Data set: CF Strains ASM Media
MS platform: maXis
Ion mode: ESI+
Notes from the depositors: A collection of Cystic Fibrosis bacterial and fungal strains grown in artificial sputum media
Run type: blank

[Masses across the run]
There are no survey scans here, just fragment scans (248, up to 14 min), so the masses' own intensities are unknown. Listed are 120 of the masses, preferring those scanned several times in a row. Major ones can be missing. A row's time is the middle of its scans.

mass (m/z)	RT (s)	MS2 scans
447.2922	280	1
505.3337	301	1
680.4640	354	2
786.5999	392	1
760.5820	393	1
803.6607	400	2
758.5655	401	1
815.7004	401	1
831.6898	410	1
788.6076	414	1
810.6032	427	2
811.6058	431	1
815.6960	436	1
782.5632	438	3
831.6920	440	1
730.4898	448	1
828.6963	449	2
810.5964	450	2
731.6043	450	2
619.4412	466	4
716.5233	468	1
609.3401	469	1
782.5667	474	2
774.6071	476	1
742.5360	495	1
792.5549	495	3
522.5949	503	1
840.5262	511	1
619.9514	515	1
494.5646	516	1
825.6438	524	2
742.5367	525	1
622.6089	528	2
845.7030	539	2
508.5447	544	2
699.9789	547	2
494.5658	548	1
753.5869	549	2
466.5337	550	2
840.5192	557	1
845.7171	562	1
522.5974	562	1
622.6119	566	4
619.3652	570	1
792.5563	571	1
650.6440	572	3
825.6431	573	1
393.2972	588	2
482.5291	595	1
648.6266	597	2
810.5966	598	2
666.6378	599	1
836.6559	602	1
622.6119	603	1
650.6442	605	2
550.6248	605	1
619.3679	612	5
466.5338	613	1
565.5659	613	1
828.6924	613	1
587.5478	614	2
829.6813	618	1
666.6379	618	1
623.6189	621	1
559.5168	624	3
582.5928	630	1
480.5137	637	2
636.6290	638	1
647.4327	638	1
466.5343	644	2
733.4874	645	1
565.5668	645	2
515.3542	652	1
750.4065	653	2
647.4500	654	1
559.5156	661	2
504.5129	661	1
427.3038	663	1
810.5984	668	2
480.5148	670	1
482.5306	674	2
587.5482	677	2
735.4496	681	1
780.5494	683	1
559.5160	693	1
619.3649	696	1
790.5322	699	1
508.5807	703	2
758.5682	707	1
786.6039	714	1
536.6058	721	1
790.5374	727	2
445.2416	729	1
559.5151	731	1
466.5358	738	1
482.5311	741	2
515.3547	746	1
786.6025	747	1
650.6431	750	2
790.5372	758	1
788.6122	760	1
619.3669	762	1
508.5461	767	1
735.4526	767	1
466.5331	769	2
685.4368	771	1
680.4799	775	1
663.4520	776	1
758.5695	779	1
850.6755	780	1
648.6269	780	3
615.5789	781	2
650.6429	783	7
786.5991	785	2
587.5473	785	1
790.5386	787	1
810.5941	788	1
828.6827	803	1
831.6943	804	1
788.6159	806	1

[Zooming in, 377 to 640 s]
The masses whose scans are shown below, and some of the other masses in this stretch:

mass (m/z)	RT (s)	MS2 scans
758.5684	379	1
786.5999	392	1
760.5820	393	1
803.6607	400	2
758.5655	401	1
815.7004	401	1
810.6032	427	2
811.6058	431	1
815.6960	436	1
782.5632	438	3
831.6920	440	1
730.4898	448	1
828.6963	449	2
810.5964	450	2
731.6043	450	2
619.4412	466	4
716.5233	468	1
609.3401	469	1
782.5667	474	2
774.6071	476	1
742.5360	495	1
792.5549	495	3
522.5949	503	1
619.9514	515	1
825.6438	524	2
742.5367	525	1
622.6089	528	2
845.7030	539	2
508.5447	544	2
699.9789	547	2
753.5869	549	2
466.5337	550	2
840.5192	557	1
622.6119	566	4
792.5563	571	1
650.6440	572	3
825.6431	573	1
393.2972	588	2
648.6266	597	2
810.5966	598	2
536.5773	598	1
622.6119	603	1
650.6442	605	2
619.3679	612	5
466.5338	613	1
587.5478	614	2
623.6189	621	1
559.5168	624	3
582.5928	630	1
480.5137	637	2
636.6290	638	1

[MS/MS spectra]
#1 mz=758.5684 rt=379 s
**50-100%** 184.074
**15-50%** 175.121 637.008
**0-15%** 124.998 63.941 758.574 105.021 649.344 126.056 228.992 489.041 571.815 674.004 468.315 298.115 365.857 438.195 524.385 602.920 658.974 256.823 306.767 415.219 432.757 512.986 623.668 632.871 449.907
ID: PC 34:2, C42H80NO8P, [M+H]+; phosphatidylcholine by its class-specific fragments.
Peaks:
  126.056 = C6H8NO2+
  184.074 = C5H15NO4P+
  524.385 = C30H55NO4P+
  758.574 = C42H81NO8P+ (precursor)

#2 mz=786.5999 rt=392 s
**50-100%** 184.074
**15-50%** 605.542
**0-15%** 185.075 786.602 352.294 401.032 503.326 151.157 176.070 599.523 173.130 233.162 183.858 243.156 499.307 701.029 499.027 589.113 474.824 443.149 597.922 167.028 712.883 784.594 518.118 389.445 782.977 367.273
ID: Lipid: PC 36:2 (C44H84NO8P, [M+H]+).
Peaks:
  176.070 = C10H10NO2+
  184.074 = C5H15NO4P+
  786.602 = C44H85NO8P+ (precursor)

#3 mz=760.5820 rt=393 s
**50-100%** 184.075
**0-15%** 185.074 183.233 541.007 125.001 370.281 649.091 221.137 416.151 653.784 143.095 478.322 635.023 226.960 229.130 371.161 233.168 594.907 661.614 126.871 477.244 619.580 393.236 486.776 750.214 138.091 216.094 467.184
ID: Lipid: PC 34:1 (C42H82NO8P, [M+H]+).
Peaks:
  125.001 = C2H6O4P+
  138.091 = C8H12NO+
  184.075 = C12H10NO+
  371.161 = C18H28O6P+
  619.580 = C37H80O4P+

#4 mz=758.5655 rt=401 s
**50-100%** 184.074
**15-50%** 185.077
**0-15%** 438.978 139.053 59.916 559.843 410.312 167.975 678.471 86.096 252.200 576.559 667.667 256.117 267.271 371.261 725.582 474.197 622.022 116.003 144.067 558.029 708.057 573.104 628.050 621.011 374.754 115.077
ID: Level 3: PC 34:2 | C42H80NO8P | [M+H]+.
Peaks:
  86.096 = C5H12N+
  144.067 = C6H10NO3+
  184.074 = C5H15NO4P+
  256.117 = C12H18NO5+

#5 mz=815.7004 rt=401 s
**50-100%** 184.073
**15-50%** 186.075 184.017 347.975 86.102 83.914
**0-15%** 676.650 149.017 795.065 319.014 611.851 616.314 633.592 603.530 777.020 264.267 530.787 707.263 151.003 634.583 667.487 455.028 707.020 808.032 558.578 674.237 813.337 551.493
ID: SM 42:1;O2, C47H95N2O6P, [M+H]+; sphingomyelin by its class-specific fragments.
Peaks:
  184.017 = C7H7NO3P+
  184.073 = C5H15NO4P+
  264.267 = C18H34N+

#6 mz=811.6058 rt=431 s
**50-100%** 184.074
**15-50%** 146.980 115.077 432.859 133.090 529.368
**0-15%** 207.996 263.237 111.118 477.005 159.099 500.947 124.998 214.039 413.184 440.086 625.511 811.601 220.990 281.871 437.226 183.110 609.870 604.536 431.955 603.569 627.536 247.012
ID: Ion formula probably C46H85NO8P+. What was isolated is the M+1 isotope of that ion.

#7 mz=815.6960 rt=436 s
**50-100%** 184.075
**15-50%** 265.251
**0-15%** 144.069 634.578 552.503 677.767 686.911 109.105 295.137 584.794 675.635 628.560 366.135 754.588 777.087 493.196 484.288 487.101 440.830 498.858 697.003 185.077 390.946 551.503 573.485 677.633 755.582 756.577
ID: SM 42:1;O2, C47H95N2O6P, [M+H]+; sphingomyelin by its class-specific fragments.
Peaks:
  184.075 = C12H10NO+
  265.251 = C18H33O+
  675.635 = C43H83N2O3+

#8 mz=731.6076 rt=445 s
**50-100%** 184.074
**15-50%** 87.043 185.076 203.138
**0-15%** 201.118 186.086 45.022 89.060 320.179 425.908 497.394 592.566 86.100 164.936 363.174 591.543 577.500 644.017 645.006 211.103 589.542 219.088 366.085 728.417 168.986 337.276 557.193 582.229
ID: Lipid: SM 36:1;O2 (C41H83N2O6P, [M+H]+).
Peaks:
  87.043 = C4H7O2+
  203.138 = C9H19N2O3+
  577.500 = C33H70O5P+
  592.566 = C38H74NO3+

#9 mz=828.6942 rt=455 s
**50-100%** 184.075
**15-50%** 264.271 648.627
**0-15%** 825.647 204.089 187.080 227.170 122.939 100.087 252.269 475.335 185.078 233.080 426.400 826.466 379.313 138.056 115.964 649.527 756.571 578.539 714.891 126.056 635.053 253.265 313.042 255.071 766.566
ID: Neutral losses: C6H12O6 to 648.627. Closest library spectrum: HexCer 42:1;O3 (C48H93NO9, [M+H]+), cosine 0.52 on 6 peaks; too weak to name it.

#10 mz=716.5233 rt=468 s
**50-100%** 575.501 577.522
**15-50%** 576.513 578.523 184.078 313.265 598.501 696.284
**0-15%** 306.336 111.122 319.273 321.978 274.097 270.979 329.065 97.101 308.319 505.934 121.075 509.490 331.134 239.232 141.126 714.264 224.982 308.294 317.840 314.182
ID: Ion formula probably C39H75NO8P+.

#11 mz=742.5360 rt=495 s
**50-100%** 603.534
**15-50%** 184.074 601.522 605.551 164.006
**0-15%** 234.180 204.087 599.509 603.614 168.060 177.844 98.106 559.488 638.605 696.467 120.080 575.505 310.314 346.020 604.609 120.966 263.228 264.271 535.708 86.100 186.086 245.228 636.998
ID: Ion formula probably C41H77NO8P+.
Peaks:
  120.080 = C8H10N+
  184.074 = C5H15NO4P+
  204.087 = C8H14NO5+
  245.228 = C18H29+
  575.505 = C37H67O4+
  601.522 = C39H69O4+
  603.534 = C39H71O4+
  605.551 = C39H73O4+

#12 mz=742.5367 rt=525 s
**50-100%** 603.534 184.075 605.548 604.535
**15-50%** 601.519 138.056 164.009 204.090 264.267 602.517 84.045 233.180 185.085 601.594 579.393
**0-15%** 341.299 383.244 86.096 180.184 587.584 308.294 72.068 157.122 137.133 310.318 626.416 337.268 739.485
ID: Ion formula probably C41H77NO8P+. Likely class: Glycerophospholipids.
Peaks:
  84.045 = C4H6NO+
  86.096 = C5H12N+
  137.133 = C10H17+
  138.056 = C7H8NO2+
  157.122 = C9H17O2+
  264.267 = C18H34N+
  308.294 = C20H38NO+
  601.519 = C39H69O4+
  602.517 = C38H68NO4+
  603.534 = C39H71O4+
  605.548 = C39H73O4+
  626.416 = C34H61NO7P+

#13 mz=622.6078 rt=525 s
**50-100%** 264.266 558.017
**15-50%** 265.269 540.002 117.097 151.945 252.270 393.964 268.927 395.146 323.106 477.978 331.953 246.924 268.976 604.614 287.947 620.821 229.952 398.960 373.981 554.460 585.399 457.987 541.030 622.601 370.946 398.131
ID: Ion formula probably C40H80NO3+. A better scan would help confirm this.

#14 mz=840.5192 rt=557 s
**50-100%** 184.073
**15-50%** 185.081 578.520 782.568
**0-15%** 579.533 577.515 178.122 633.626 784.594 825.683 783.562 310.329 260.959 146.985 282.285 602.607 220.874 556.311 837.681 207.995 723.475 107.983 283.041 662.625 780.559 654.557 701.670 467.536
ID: Probably PC 40:10;O2, C48H76NO10P, as [M+H-H2O]+.
Peaks:
  146.985 = C4H4O4P+
  178.122 = C11H16NO+
  184.073 = C5H15NO4P+
  185.081 = C9H13O4+
  654.557 = C46H72NO+
  723.475 = C44H68O6P+

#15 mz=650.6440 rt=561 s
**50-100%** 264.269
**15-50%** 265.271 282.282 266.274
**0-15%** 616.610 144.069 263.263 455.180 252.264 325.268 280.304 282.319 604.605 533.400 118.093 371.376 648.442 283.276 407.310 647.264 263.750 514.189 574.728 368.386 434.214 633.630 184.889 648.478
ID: Level 3: Cer 18:1;O2/24:0 | C42H83NO3 | [M+H]+.
Peaks:
  264.269 = C18H34N+
  368.386 = C24H50NO+
  604.605 = C40H78NO2+

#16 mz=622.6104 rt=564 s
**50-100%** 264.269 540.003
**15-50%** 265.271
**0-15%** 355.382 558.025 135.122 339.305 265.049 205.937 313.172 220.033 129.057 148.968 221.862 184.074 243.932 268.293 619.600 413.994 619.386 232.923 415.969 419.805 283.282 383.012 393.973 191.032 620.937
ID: A weak lead: Cer 40:1;O2, C40H79NO3, [M+H]+.

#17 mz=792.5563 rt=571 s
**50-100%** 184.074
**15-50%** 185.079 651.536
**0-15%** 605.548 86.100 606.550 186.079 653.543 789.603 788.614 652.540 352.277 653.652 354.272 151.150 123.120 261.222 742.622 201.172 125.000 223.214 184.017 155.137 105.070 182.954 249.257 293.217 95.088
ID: Ion formula C45H79NO8P+; adduct and structure open. Likely class: Glycerophospholipids.
Peaks:
  605.548 = C39H73O4+
  651.536 = C43H71O4+

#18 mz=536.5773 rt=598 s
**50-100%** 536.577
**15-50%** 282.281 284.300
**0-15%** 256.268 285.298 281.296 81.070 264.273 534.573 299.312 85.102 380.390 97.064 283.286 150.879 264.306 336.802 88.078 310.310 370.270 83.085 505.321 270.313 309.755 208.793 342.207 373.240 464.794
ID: Ion formula probably C36H74NO+. A better scan would help confirm this.

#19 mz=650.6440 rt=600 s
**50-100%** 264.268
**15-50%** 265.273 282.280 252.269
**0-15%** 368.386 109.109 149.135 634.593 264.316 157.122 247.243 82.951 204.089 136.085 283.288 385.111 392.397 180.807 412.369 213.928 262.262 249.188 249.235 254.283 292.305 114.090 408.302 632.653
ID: Cer 18:1;O2/24:0, C42H83NO3, [M+H]+; ceramide by its class-specific fragments. Double-bond positions are not determined.
Peaks:
  114.090 = C6H12NO+
  157.122 = C9H17O2+
  247.243 = C18H31+
  252.269 = C17H34N+
  254.283 = C17H36N+
  264.268 = C18H34N+
  282.280 = C18H36NO+
  368.386 = C24H50NO+

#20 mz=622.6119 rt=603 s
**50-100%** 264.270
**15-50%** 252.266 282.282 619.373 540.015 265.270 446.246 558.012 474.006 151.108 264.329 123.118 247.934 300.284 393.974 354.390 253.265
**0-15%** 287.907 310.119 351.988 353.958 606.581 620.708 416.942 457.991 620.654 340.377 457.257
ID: Lipid: Cer 18:1;O2/22:0 (C40H79NO3, [M+H]+).
Peaks:
  123.118 = C9H15+
  264.270 = C18H34N+
  606.581 = C39H76NO3+

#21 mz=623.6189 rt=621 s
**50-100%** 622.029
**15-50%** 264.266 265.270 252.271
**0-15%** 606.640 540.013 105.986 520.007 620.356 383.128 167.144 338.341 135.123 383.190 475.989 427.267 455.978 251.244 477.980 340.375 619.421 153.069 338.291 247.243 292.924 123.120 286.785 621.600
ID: Ion formula probably C40H80NO3+. What was isolated is the M+1 isotope of that ion.

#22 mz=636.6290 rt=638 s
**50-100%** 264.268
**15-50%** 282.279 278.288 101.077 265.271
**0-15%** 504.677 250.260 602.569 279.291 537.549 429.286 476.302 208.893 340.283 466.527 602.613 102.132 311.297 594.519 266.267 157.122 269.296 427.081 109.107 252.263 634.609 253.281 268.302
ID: ceramide; Cer 18:1;O2/23:0; C41H81NO3; [M+H]+.
Peaks:
  157.122 = C9H17O2+
  264.268 = C18H34N+
  268.302 = C18H38N+
  282.279 = C18H36NO+
  340.283 = C20H38NO3+

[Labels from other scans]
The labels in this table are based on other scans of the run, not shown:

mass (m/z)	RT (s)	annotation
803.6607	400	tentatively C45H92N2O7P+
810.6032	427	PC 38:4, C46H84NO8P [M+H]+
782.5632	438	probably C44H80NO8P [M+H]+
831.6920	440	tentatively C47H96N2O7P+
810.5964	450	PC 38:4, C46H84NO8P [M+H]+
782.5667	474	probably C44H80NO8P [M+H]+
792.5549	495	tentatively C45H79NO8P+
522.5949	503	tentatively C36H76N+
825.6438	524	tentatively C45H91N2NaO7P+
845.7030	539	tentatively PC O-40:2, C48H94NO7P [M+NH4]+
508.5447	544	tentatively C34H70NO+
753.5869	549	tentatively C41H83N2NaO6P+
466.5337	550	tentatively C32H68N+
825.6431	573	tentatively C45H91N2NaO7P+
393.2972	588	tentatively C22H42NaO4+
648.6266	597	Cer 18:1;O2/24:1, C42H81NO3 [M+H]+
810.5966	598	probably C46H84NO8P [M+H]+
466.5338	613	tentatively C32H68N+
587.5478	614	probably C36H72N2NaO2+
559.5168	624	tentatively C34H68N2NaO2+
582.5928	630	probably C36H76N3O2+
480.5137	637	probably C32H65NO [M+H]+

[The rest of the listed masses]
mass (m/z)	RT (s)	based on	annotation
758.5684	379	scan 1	PC 34:2, C42H80NO8P [M+H]+
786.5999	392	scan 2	PC 36:2, C44H84NO8P [M+H]+
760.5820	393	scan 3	PC 34:1, C42H82NO8P [M+H]+
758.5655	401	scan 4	PC 34:2, C42H80NO8P [M+H]+
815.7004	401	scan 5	SM 42:1;O2, C47H95N2O6P [M+H]+
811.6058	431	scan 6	perhaps an isotope peak of C46H85NO8P+
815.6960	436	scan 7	SM 42:1;O2, C47H95N2O6P [M+H]+
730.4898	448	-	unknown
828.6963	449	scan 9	unknown
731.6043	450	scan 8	SM 36:1;O2, C41H83N2O6P [M+H]+
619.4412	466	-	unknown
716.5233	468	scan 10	tentatively C39H75NO8P+
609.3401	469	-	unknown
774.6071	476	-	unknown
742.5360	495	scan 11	tentatively C41H77NO8P+
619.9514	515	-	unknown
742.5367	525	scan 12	tentatively C41H77NO8P+
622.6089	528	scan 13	tentatively C40H80NO3+
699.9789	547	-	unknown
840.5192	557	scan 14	likely PC 40:10;O2, C48H76NO10P [M+H-H2O]+
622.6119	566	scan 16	tentatively Cer 40:1;O2, C40H79NO3 [M+H]+
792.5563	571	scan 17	C45H79NO8P+
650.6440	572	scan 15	Cer 18:1;O2/24:0, C42H83NO3 [M+H]+
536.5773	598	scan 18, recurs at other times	tentatively C36H74NO+ (perhaps background, or a peak's tail)
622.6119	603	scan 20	Cer 18:1;O2/22:0, C40H79NO3 [M+H]+
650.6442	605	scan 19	Cer 18:1;O2/24:0, C42H83NO3 [M+H]+
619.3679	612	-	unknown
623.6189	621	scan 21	perhaps an isotope peak of C40H80NO3+
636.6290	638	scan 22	Cer 18:1;O2/23:0, C41H81NO3 [M+H]+